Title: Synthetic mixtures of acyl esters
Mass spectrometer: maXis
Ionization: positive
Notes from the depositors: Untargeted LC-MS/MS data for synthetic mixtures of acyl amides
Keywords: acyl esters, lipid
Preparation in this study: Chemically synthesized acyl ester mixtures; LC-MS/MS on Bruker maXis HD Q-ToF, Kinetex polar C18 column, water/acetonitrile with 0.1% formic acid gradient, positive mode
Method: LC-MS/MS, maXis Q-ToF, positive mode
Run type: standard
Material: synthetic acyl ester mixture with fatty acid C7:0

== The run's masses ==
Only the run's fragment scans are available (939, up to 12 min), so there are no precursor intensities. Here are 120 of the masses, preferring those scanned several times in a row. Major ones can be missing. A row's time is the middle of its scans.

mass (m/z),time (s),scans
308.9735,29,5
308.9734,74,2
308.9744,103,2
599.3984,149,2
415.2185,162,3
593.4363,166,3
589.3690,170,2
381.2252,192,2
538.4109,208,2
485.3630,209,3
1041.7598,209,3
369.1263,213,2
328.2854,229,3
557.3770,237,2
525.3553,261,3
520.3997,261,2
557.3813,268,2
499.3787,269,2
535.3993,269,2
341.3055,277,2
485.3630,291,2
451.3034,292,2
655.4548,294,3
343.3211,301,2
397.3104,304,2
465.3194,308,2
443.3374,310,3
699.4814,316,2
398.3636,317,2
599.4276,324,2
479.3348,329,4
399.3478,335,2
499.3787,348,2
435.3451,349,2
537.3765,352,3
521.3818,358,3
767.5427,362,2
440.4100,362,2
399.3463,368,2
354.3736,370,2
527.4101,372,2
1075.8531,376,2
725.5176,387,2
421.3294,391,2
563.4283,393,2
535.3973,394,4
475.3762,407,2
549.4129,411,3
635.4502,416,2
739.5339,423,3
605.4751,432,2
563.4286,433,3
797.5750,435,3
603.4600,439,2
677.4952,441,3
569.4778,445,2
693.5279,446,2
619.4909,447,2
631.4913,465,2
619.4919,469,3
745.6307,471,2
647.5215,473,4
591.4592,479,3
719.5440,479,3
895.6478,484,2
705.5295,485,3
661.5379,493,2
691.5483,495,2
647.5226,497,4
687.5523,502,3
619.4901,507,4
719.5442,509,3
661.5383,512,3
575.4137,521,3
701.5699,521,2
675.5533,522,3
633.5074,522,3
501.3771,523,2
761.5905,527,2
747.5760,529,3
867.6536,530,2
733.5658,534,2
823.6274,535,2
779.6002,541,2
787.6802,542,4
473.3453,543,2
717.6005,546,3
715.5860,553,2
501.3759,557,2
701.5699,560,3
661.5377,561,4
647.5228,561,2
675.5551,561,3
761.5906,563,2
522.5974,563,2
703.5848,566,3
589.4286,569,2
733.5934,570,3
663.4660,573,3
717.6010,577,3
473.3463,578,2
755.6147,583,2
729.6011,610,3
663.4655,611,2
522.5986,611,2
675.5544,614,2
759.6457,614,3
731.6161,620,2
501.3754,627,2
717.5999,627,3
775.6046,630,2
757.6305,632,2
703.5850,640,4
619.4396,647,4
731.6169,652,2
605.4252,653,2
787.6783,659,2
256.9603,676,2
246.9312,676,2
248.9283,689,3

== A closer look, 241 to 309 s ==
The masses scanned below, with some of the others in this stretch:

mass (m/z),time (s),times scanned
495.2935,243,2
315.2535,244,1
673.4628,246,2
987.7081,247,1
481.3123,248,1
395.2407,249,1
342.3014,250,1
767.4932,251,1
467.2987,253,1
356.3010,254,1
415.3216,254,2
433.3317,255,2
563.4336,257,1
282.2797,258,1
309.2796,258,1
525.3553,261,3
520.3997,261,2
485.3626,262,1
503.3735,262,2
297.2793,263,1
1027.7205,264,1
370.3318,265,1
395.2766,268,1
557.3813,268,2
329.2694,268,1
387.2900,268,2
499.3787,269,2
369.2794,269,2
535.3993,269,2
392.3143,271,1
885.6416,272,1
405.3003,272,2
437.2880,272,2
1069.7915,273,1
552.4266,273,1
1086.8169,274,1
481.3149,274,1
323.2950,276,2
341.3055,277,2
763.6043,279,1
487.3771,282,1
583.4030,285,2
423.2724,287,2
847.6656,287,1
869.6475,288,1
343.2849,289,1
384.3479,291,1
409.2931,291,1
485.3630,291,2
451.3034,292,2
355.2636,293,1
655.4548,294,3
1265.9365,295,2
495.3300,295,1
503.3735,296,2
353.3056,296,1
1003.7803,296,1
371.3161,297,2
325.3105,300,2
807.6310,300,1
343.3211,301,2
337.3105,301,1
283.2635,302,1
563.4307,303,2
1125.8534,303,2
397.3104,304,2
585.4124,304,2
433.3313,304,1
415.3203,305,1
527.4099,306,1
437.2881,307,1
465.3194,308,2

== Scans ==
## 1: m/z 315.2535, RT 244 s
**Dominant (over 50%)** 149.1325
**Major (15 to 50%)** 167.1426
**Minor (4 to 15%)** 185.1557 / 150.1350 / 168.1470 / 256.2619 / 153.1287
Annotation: Likely 3-heptanoyloxyundecanoic acid, CCCCCCCCC(CC(=O)O)OC(=O)CCCCCC or a close isomer (C18H34O4, [M+H]+). Confidence 0.70. Class: Fatty Acyls.
Annotated peaks: 167.1426 C11H19O+; 149.1325 C11H17+

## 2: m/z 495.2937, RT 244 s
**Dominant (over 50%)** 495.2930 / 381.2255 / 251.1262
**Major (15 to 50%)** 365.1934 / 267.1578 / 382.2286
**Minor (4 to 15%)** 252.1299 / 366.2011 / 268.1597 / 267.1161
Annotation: Likely formula C25H44O8 ([M+Na]+, ion C25H44NaO8+). Confidence 0.90.
Annotated peaks: 495.2930 C25H44NaO8+ (precursor); 381.2255 C19H34NaO6+; 365.1934 C18H30NaO6+; 267.1578 C13H24NaO4+; 251.1262 C12H20NaO4+

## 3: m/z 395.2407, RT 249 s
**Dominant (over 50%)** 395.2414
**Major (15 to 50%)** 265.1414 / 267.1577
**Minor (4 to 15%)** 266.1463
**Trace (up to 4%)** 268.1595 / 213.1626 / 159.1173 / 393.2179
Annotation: Ion formula probably C20H36NaO6+. Confidence 0.87.
Annotated peaks: 395.2414 C20H36NaO6+ (precursor); 267.1577 C13H24NaO4+; 265.1414 C13H22NaO4+; 159.1173 C12H15+

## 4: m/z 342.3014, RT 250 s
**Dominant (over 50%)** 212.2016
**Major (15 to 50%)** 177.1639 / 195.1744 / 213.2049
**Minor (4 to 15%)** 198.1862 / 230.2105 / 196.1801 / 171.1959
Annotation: Ion formula probably C20H40NO3+. Confidence 0.68.
Annotated peaks: 212.2016 C13H26NO+; 198.1862 C12H24NO+; 195.1744 C13H23O+; 177.1639 C13H21+

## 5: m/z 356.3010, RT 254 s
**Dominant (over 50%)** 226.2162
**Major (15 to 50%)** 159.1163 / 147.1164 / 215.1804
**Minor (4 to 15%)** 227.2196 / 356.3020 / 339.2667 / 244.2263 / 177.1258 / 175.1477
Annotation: Low-mass fragments fit 147.1164 C11H15+.

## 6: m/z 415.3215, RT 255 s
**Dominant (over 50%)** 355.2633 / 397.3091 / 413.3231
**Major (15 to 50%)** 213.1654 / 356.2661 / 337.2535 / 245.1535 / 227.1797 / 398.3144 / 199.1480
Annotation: Tentatively CC(C)OC(=O)CCC(C)C1CCC2C3C(O)CC4CC(O)CCC4(C)C3CC(O)C12C or a related isomer (C27H46O5, [M+H-2H2O]+). Confidence 0.51. Class: Steroids and steroid derivatives.
Candidates for C27H46O5 [M+H-2H2O]+, with the chance of each: CC(C)OC(=O)CCC(C)C1CCC2C3C(O)CC4CC(O)CCC4(C)C3CC(O)C12C (0.39); CCCOC(=O)CCC(C)C1CCC2C3C(O)CC4CC(O)CCC4(C)C3CC(O)C12C (0.12); CC(C)OC1CCC2(C)C(C1)CC(O)C1C2CC(O)C2(C)C(C(C)CCC(=O)O)CCC12 (0.06); other (0.43)
Annotated peaks: 397.3091 C27H41O2+ (H2O lost); 355.2633 C24H35O2+ (C3H8O lost); 337.2535 C24H33O+; 245.1535 C16H21O2+; 227.1797 C17H23+; 199.1480 C15H19+

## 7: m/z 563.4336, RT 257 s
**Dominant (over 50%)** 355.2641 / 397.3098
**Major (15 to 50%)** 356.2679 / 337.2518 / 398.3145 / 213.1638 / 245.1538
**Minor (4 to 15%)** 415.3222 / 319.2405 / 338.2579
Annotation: Ion formula C34H59O6+; adduct and structure open. Some main peaks are unassigned, so the spectrum may be mixed.

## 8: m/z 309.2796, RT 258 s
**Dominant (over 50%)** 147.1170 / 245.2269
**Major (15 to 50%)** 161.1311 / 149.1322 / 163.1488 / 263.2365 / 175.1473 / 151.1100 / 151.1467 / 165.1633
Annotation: Tentatively the lipid FA 18:2 ethyl ester (C20H36O2, [M+H]+). Confidence 0.60.
Annotated peaks: 263.2365 C18H31O+ (C2H6O lost); 245.2269 C18H29+; 165.1633 C12H21+; 163.1488 C12H19+; 149.1322 C11H17+; 147.1170 C11H15+

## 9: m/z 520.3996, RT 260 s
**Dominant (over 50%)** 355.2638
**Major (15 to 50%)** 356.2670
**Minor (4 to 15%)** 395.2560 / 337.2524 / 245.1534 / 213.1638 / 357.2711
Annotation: Ion formula probably C31H54NO5+. This ion alone may not settle the call. Some main peaks are unassigned, so the spectrum may be mixed.

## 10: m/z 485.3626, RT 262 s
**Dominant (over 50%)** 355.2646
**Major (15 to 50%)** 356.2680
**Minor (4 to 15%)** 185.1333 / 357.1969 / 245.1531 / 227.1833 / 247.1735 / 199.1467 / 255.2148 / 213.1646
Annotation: Ion formula probably C31H49O4+. This ion alone may not settle the call. Confidence 0.83.
Annotated peaks: 355.2646 C24H35O2+; 245.1531 C16H21O2+; 213.1646 C16H21+; 185.1333 C14H17+

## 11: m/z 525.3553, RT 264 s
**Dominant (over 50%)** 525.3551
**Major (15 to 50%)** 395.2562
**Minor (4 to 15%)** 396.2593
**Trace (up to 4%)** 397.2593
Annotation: Ion formula probably C31H50NaO5+. This ion alone may not settle the call. Confidence 0.85.
Annotated peaks: 525.3551 C31H50NaO5+ (precursor); 395.2562 C24H36NaO3+

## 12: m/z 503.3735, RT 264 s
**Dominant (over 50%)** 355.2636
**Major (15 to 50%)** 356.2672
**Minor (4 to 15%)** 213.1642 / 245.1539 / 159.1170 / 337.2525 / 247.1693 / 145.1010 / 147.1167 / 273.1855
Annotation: Ion formula probably C31H51O5+. Confidence 0.87. Class: Steroids and steroid derivatives.
Annotated peaks: 355.2636 C24H35O2+; 273.1855 C18H25O2+; 247.1693 C16H23O2+; 245.1539 C16H21O2+; 213.1642 C16H21+; 159.1170 C12H15+; 147.1167 C11H15+; 145.1010 C11H13+

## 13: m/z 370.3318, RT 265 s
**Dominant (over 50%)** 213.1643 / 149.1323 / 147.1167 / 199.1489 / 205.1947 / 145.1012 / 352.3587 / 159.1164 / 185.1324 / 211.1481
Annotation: Ion formula probably C22H44NO3+.

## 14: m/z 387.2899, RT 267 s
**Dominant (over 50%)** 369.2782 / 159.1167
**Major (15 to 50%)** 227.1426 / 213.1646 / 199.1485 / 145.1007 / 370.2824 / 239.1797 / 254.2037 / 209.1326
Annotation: [M+H-2H2O]+ of C25H42O5: Cholic Acid, Methyl Ester, COC(=O)CCC(C)C1CCC2C3C(O)CC4CC(O)CCC4(C)C3CC(O)C12C, or an isomer much like it. Confidence 0.92. Class: Steroids and steroid derivatives.
Candidates for C25H42O5 [M+H-2H2O]+, with the chance of each: Cholic Acid, Methyl Ester, COC(=O)CCC(C)C1CCC2C3C(O)CC4CC(O)CCC4(C)C3CC(O)C12C (0.46); other (0.54)
Annotated peaks: 369.2782 C25H37O2+ (H2O lost); 254.2037 C19H26+•; 239.1797 C18H23+; 227.1426 C16H19O+; 213.1646 C16H21+; 209.1326 C16H17+; 199.1485 C15H19+; 159.1167 C12H15+; 145.1007 C11H13+

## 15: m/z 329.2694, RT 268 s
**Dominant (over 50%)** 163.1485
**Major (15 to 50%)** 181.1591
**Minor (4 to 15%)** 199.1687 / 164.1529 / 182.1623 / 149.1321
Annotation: Tentatively 3-heptanoyloxydodecanoic acid, CCCCCCCCCC(CC(=O)O)OC(=O)CCCCCC or a related isomer (C19H36O4, [M+H]+). Confidence 0.63. Class: Fatty Acyls.
Annotated peaks: 199.1687 C12H23O2+; 181.1591 C12H21O+; 163.1485 C12H19+; 149.1321 C11H17+

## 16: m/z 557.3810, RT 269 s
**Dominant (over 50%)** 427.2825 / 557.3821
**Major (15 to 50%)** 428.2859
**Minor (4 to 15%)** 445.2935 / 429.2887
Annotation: Likely formula C32H54O6 ([M+Na]+, ion C32H54NaO6+). Confidence 0.98.
Candidates for C32H54O6 [M+Na]+, with the chance of each: CCCCCCC(=O)OC1CCC2(C)C(C1)CC(O)C1C2CC(O)C2(C)C(C(C)CCC(=O)OC)CCC12 (in silico) (0.11); CCCCCCOC(=O)CCCC(C)(C)c1cc(O)c(C(C)(C)CCCOC(=O)CCCCCC)cc1O (0.03); other (0.86)
Annotated peaks: 557.3821 C32H54NaO6+ (precursor); 427.2825 C25H40NaO4+

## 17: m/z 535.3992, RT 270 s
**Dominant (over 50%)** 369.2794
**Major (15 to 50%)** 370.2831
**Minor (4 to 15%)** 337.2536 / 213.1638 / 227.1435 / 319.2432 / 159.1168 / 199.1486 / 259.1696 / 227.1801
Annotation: Comes out with scan 16, and together they fit one molecule, C32H54O6, as [M+Na]+ there and [M+H]+ here. That would make the ion C32H55O6+.

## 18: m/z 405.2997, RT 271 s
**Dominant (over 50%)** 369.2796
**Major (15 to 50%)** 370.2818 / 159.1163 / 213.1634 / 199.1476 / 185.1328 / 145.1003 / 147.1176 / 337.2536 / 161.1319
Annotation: Comes out with scan 14, and the two masses fit one molecule, C25H42O5, as [M+H-2H2O]+ there and [M+H-H2O]+ here. Likely Cholic Acid, Methyl Ester, COC(=O)CCC(C)C1CCC2C3C(O)CC4CC(O)CCC4(C)C3CC(O)C12C or a close isomer (C25H42O5, [M+H-H2O]+). Confidence 0.72. Class: Steroids and steroid derivatives.
Annotated peaks: 369.2796 C25H37O2+ (2 H2O lost); 337.2536 C24H33O+; 213.1634 C16H21+; 199.1476 C15H19+; 185.1328 C14H17+; 161.1319 C12H17+; 159.1163 C12H15+; 147.1176 C11H15+

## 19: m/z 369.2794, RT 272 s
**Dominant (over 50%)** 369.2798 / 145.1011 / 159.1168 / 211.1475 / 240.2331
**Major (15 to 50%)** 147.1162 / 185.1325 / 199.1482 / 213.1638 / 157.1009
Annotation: Likely formula C25H40O4 ([M+H-2H2O]+, ion C25H37O2+). Confidence 0.83.
Annotated peaks: 369.2798 C25H37O2+ (precursor); 213.1638 C16H21+; 211.1475 C16H19+; 199.1482 C15H19+; 185.1325 C14H17+; 159.1168 C12H15+; 157.1009 C12H13+; 147.1162 C11H15+; 145.1011 C11H13+

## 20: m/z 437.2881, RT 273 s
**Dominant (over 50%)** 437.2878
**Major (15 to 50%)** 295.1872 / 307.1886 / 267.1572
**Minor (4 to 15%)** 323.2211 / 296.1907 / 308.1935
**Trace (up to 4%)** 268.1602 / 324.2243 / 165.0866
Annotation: Ion formula probably C23H42NaO6+. Confidence 0.53.
Annotated peaks: 437.2878 C23H42NaO6+ (precursor); 307.1886 C16H28NaO4+; 295.1872 C15H28NaO4+; 267.1572 C13H24NaO4+

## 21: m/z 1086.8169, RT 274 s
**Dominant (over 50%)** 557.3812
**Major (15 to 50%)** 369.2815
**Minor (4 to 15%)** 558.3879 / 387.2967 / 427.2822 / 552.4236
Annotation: Ion formula probably C64H112NO12+. This ion alone may not settle the call. Some main peaks are unassigned, so the spectrum may be mixed.

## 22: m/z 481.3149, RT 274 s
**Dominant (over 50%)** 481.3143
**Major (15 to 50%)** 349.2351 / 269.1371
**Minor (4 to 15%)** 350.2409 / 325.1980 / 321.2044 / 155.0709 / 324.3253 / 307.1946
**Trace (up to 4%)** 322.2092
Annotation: Ion formula probably C25H46NaO7+. A better scan would help confirm this. Confidence 0.61.
Annotated peaks: 481.3143 C25H46NaO7+ (precursor); 349.2351 C19H34NaO4+; 325.1980 C16H30NaO5+; 321.2044 C17H30NaO4+; 269.1371 C12H22NaO5+; 155.0709 C8H11O3+

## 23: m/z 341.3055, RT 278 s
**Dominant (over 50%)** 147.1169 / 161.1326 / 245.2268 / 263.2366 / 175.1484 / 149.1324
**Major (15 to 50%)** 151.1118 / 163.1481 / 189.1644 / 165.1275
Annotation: Likely formula C21H40O3 ([M+H]+, ion C21H41O3+). Confidence 1.00. Class: Fatty Acyls.
Candidates for C21H40O3 [M+H]+, with the chance of each: 12-propan-2-yloxyoctadec-9-enoic acid, CCCCCCC(CC=CCCCCCCCC(=O)O)OC(C)C (0.10); other (0.90)
Annotated peaks: 263.2366 C18H31O+; 245.2268 C18H29+; 175.1484 C13H19+; 165.1275 C11H17O+; 163.1481 C12H19+; 161.1326 C12H17+; 151.1118 C10H15O+; 149.1324 C11H17+; 147.1169 C11H15+

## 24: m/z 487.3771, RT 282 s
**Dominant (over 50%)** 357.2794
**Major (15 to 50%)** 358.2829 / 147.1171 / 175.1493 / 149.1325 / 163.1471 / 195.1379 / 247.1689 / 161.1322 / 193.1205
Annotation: Ion formula probably C31H51O4+. Confidence 0.76.
Annotated peaks: 357.2794 C24H37O2+; 247.1689 C16H23O2+; 195.1379 C12H19O2+; 175.1493 C13H19+; 161.1322 C12H17+; 149.1325 C11H17+; 147.1171 C11H15+

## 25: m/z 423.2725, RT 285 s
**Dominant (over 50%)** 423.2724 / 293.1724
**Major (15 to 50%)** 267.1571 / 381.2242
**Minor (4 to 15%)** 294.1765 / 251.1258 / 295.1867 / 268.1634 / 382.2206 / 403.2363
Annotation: Ion formula probably C22H40NaO6+. A better scan would help confirm this. Confidence 0.78.
Annotated peaks: 423.2724 C22H40NaO6+ (precursor); 381.2242 C19H34NaO6+ (C3H6 lost); 293.1724 C15H26NaO4+; 267.1571 C13H24NaO4+; 251.1258 C12H20NaO4+

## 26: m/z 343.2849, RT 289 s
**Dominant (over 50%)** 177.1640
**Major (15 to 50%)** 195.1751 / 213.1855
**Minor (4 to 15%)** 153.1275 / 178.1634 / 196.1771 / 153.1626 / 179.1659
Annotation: Likely formula C20H38O4 ([M+H]+, ion C20H39O4+). Confidence 0.89.
Candidates for C20H38O4 [M+H]+, with the chance of each: 3-heptanoyloxytridecanoic acid, CCCCCCCCCCC(CC(=O)O)OC(=O)CCCCCC (0.28); 3-hexanoyloxytetradecanoic acid, CCCCCCCCCCCC(CC(=O)O)OC(=O)CCCCC (0.23); 7-heptanoyloxytridecanoic acid, CCCCCCC(=O)OC(CCCCCC)CCCCCC(=O)O (0.05); other (0.44)
Annotated peaks: 213.1855 C13H25O2+; 195.1751 C13H23O+; 177.1640 C13H21+; 153.1275 C10H17O+

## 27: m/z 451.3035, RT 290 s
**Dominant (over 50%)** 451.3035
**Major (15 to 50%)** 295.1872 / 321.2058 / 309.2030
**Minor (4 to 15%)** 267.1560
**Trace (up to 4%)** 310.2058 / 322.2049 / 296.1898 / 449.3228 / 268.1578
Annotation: Likely formula C24H44O6 ([M+Na]+, ion C24H44NaO6+). Confidence 0.84.
Candidates for C24H44O6 [M+Na]+, with the chance of each: Triheptanoin, CCCCCCC(=O)OCC(COC(=O)CCCCCC)OC(=O)CCCCCC (0.39); Sorbitan monooleate, CCCCCCCCC=CCCCCCCCC(=O)OCC(O)C1OCC(O)C1O (0.05); other (0.56)
Annotated peaks: 451.3035 C24H44NaO6+ (precursor); 309.2030 C16H30NaO4+; 295.1872 C15H28NaO4+; 267.1560 C13H24NaO4+

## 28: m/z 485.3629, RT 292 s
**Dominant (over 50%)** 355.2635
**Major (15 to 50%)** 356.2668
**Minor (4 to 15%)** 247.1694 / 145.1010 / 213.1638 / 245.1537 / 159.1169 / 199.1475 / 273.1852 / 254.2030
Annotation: Ion formula probably C31H49O4+. Confidence 0.83. Class: Steroids and steroid derivatives.
Annotated peaks: 355.2635 C24H35O2+; 273.1852 C18H25O2+; 247.1694 C16H23O2+; 245.1537 C16H21O2+; 213.1638 C16H21+; 199.1475 C15H19+; 159.1169 C12H15+; 145.1010 C11H13+

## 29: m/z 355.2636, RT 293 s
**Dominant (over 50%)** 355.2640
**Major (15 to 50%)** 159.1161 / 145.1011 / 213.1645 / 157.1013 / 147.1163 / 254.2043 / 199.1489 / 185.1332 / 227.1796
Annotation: Likely formula C24H38O4 ([M+H-2H2O]+, ion C24H35O2+). Confidence 0.85.
Annotated peaks: 355.2640 C24H35O2+ (precursor); 254.2043 C19H26+•; 227.1796 C17H23+; 213.1645 C16H21+; 199.1489 C15H19+; 185.1332 C14H17+; 159.1161 C12H15+; 157.1013 C12H13+; 147.1163 C11H15+; 145.1011 C11H13+

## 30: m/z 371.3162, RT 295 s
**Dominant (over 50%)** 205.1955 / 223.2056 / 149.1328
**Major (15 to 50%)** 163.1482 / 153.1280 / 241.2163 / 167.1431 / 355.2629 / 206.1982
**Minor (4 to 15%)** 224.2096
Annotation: Ion formula C22H43O4+; adduct and structure open. Confidence 1.00. Class: Fatty Acyls.
Annotated peaks: 241.2163 C15H29O2+; 223.2056 C15H27O+; 167.1431 C11H19O+; 163.1482 C12H19+; 153.1280 C10H17O+; 149.1328 C11H17+

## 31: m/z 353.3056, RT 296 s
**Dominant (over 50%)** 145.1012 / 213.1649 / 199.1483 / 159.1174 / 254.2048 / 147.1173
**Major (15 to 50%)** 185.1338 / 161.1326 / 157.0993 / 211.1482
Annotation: Ion formula probably C22H41O3+. Some main peaks are unassigned, so the spectrum may be mixed.

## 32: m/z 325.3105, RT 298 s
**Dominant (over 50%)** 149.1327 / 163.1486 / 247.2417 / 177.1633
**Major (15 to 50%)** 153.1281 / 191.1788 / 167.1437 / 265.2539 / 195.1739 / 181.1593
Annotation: Likely formula C21H40O2 ([M+H]+, ion C21H41O2+). Confidence 0.91.
Annotated peaks: 265.2539 C18H33O+ (C3H8O lost); 247.2417 C18H31+; 195.1739 C13H23O+; 181.1593 C12H21O+; 177.1633 C13H21+; 167.1437 C11H19O+; 163.1486 C12H19+; 153.1281 C10H17O+; 149.1327 C11H17+

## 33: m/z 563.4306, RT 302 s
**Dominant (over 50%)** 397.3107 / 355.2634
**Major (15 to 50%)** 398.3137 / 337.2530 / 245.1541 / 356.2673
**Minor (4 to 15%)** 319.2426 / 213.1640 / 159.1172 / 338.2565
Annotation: Ion formula C34H59O6+; adduct and structure open. Some main peaks are unassigned, so the spectrum may be mixed.

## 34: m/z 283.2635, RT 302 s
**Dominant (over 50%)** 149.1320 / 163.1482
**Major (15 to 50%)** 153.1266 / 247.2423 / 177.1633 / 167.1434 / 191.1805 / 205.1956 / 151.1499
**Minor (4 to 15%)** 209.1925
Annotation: Likely formula C18H34O2 ([M+H]+, ion C18H35O2+). Confidence 0.99.
Annotated peaks: 247.2423 C18H31+ (2 H2O lost); 205.1956 C15H25+; 167.1434 C11H19O+; 149.1320 C11H17+

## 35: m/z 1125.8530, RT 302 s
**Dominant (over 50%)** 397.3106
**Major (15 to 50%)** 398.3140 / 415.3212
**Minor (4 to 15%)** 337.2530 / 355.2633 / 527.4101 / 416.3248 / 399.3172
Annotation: Likely formula C34H58O6 ([2M+H]+, ion C68H117O12+). Confidence 0.85. Class: Steroids and steroid derivatives. This ion alone may not settle the call.
Annotated peaks: 415.3212 C27H43O3+; 397.3106 C27H41O2+; 355.2633 C24H35O2+; 337.2530 C24H33O+

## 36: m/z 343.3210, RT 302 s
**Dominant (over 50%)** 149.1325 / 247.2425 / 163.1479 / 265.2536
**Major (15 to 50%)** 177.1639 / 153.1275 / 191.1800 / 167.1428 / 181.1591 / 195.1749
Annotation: Likely formula C21H42O3 ([M+H]+, ion C21H43O3+). Confidence 0.99. Class: Fatty Acyls.
Annotated peaks: 265.2536 C18H33O+; 247.2425 C18H31+; 181.1591 C12H21O+; 177.1639 C13H21+; 167.1428 C11H19O+; 163.1479 C12H19+; 153.1275 C10H17O+; 149.1325 C11H17+

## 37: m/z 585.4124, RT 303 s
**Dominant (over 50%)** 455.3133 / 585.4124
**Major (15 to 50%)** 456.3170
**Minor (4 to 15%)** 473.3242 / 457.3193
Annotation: Likely formula C34H58O6 ([M+Na]+, ion C34H58NaO6+). This ion alone may not settle the call. Confidence 0.90.
Annotated peaks: 585.4124 C34H58NaO6+ (precursor); 473.3242 C27H46NaO5+; 455.3133 C27H44NaO4+

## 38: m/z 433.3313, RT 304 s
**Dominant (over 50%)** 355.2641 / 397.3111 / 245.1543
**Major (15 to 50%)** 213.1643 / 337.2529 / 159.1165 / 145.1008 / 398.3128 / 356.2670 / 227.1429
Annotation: Ion formula C27H45O4+; adduct and structure open. Confidence 0.98. Class: Steroids and steroid derivatives.
Candidates for C27H46O5 [M+H-H2O]+, with the chance of each: CC(C)OC(=O)CCC(C)C1CCC2C3C(O)CC4CC(O)CCC4(C)C3CC(O)C12C (0.39); CCCOC(=O)CCC(C)C1CCC2C3C(O)CC4CC(O)CCC4(C)C3CC(O)C12C (0.12); CC(C)OC1CC2CC(O)CCC2(C)C2CC(O)C3(C)C(C(C)CCC(=O)O)CCC3C12 (0.04); CC(C)OC1CCC2(C)C(C1)CC(O)C1C2CC(O)C2(C)C(C(C)CCC(=O)O)CCC12 (0.04); other (0.41)
Annotated peaks: 397.3111 C27H41O2+ (2 H2O lost); 355.2641 C24H35O2+; 337.2529 C24H33O+; 245.1543 C16H21O2+; 227.1429 C16H19O+; 213.1643 C16H21+; 159.1165 C12H15+; 145.1008 C11H13+

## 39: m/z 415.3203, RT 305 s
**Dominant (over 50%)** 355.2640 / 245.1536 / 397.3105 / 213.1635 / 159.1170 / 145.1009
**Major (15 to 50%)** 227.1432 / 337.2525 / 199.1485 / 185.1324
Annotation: Ion formula C27H43O3+; adduct and structure open. Confidence 1.00. Class: Steroids and steroid derivatives.
Annotated peaks: 397.3105 C27H41O2+ (H2O lost); 355.2640 C24H35O2+ (C3H8O lost); 337.2525 C24H33O+; 245.1536 C16H21O2+; 227.1432 C16H19O+; 213.1635 C16H21+; 199.1485 C15H19+; 185.1324 C14H17+; 159.1170 C12H15+; 145.1009 C11H13+

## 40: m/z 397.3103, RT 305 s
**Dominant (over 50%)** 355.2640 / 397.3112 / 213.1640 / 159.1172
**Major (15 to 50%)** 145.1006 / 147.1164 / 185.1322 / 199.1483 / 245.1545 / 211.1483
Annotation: Ion formula probably C27H41O2+. Confidence 0.50.
Annotated peaks: 397.3112 C27H41O2+ (precursor); 355.2640 C24H35O2+ (C3H6 lost); 245.1545 C16H21O2+; 213.1640 C16H21+; 211.1483 C16H19+; 199.1483 C15H19+; 185.1322 C14H17+; 159.1172 C12H15+; 147.1164 C11H15+; 145.1006 C11H13+

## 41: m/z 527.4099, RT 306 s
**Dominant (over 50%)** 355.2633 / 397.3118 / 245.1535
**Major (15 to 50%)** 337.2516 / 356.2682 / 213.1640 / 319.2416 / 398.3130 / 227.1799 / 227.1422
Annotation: Tentatively CCCCCCCCCC(=O)OC1CCC2(C)C(C1)CC(O)C1C2CC(O)C2(C)C(C(C)CCC(=O)O)CCC12 or a related isomer (C34H58O6, [M+H-2H2O]+). Confidence 0.50.
Candidates, with the chance of each: CCCCCCCCCC(=O)OC1CCC2(C)C(C1)CC(O)C1C2CC(O)C2(C)C(C(C)CCC(=O)O)CCC12 as [M+H-2H2O]+ (0.23); CC(C)=CCCC(C)=CCOC(=O)CCC(C)C1CCC2C3C(O)CC4CC(O)CCC4(C)C3CC(O)C12C as [M+H-H2O]+ (0.04); CCCCCC=CC=CCOC(=O)CCC(C)C1CCC2C3C(O)CC4CC(O)CCC4(C)C3CC(O)C12C as [M+H-H2O]+ (in silico) (0.03); other (0.70)
Annotated peaks: 397.3118 C27H41O2+; 355.2633 C24H35O2+; 337.2516 C24H33O+; 245.1535 C16H21O2+; 227.1799 C17H23+; 227.1422 C16H19O+; 213.1640 C16H21+

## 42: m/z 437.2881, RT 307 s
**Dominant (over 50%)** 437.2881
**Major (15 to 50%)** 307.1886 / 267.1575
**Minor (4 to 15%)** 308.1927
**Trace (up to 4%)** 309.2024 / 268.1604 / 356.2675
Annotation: Ion formula probably C23H42NaO6+. A better scan would help confirm this. Confidence 0.69.
Annotated peaks: 437.2881 C23H42NaO6+ (precursor); 307.1886 C16H28NaO4+; 267.1575 C13H24NaO4+

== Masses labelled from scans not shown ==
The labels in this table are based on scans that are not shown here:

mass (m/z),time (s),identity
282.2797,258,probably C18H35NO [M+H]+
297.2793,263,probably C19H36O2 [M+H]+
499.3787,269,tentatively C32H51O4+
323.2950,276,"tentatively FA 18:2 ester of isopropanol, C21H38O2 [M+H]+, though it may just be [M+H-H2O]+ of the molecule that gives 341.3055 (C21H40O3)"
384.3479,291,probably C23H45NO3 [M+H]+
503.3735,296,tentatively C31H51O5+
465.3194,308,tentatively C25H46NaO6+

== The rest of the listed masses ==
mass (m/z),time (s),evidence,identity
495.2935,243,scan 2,probably C25H44O8 [M+Na]+
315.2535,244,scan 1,"likely 3-heptanoyloxyundecanoic acid or an isomer, C18H34O4 [M+H]+"
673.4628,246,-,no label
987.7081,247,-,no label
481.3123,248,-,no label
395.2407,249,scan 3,tentatively C20H36NaO6+
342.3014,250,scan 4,tentatively C20H40NO3+
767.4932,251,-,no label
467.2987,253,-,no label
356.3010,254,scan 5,no label
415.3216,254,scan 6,"tentatively CC(C)OC(=O)CCC(C)C1CCC2C3C(O)CC4CC(O)CCC4(C)C3CC(O)C12C or an isomer, C27H46O5 [M+H-2H2O]+"
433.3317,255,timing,probably [M+H-H2O]+ of the molecule that gives 415.3216 (C27H46O5)
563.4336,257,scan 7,probably C34H59O6+ (the spectrum may be mixed)
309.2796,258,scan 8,"tentatively FA 18:2 ethyl ester, C20H36O2 [M+H]+"
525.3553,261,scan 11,tentatively C31H50NaO5+
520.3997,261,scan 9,tentatively C31H54NO5+ (the spectrum may be mixed)
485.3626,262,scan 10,tentatively C31H49O4+
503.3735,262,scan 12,tentatively C31H51O5+
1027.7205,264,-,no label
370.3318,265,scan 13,tentatively C22H44NO3+
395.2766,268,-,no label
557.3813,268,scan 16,probably C32H54O6 [M+Na]+
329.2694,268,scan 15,"tentatively 3-heptanoyloxydodecanoic acid or an isomer, C19H36O4 [M+H]+"
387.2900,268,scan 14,"Cholic Acid, Methyl Ester or an isomer, C25H42O5 [M+H-2H2O]+"
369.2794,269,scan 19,probably C25H40O4 [M+H-2H2O]+
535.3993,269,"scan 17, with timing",probably [M+H]+ of the molecule that gives 557.3813 (C32H54O6)
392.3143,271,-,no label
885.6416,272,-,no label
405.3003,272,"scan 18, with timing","probably [M+H-H2O]+ of the molecule that gives 387.2900 (Cholic Acid, Methyl Ester or an isomer)"
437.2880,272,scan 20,tentatively C23H42NaO6+
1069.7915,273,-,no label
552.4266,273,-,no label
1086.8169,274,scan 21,tentatively C64H112NO12+ (the spectrum may be mixed)
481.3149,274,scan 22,tentatively C25H46NaO7+
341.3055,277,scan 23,probably C21H40O3 [M+H]+
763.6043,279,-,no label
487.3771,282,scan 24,tentatively C31H51O4+
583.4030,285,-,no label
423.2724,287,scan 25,tentatively C22H40NaO6+
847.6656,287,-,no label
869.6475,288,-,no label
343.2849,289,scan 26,probably C20H38O4 [M+H]+
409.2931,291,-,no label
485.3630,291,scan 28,tentatively C31H49O4+
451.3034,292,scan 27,probably C24H44O6 [M+Na]+
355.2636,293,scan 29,probably C24H38O4 [M+H-2H2O]+
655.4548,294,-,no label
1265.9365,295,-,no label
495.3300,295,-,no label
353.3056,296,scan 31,tentatively C22H41O3+ (the spectrum may be mixed)
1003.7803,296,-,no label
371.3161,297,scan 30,C22H43O4+
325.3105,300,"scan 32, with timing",probably [M+H-H2O]+ of the molecule that gives 343.3211 (C21H42O3)
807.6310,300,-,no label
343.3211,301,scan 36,probably C21H42O3 [M+H]+
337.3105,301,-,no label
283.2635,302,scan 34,probably C18H34O2 [M+H]+
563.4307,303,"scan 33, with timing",probably [M+H]+ of the molecule that gives 527.4099 (C34H58O6)
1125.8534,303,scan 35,probably C34H58O6 [2M+H]+
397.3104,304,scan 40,tentatively C27H41O2+
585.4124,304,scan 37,probably C34H58O6 [M+Na]+
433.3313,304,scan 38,C27H45O4+
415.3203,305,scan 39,C27H43O3+
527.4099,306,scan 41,"tentatively CCCCCCCCCC(=O)OC1CCC2(C)C(C1)CC(O)C1C2CC(O)C2(C)C(C(C)CCC(=O)O)CCC12 or an isomer, C34H58O6 [M+H-2H2O]+"
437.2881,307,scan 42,tentatively C23H42NaO6+

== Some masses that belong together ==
- At 254 s, 2 masses probably come from one molecule, tentatively CC(C)OC(=O)CCC(C)C1CCC2C3C(O)CC4CC(O)CCC4(C)C3CC(O)C12C or an isomer (C27H46O5): 415.3216 [M+H-2H2O]+ and 433.3317 [M+H-H2O]+.
- At 268 s, 2 masses probably come from one molecule, C32H54O6: 557.3813 [M+Na]+ and 535.3993 [M+H]+.
- At 268 s, 2 masses probably come from one molecule, Cholic Acid, Methyl Ester or an isomer (C25H42O5): 387.2900 [M+H-2H2O]+ and 405.3003 [M+H-H2O]+.
- At 301 s, 2 masses probably come from one molecule, C21H42O3: 343.3211 [M+H]+ and 325.3105 [M+H-H2O]+.
- At 306 s, 2 masses probably come from one molecule, tentatively CCCCCCCCCC(=O)OC1CCC2(C)C(C1)CC(O)C1C2CC(O)C2(C)C(C(C)CCC(=O)O)CCC12 or an isomer (C34H58O6): 527.4099 [M+H-2H2O]+ and 563.4307 [M+H]+.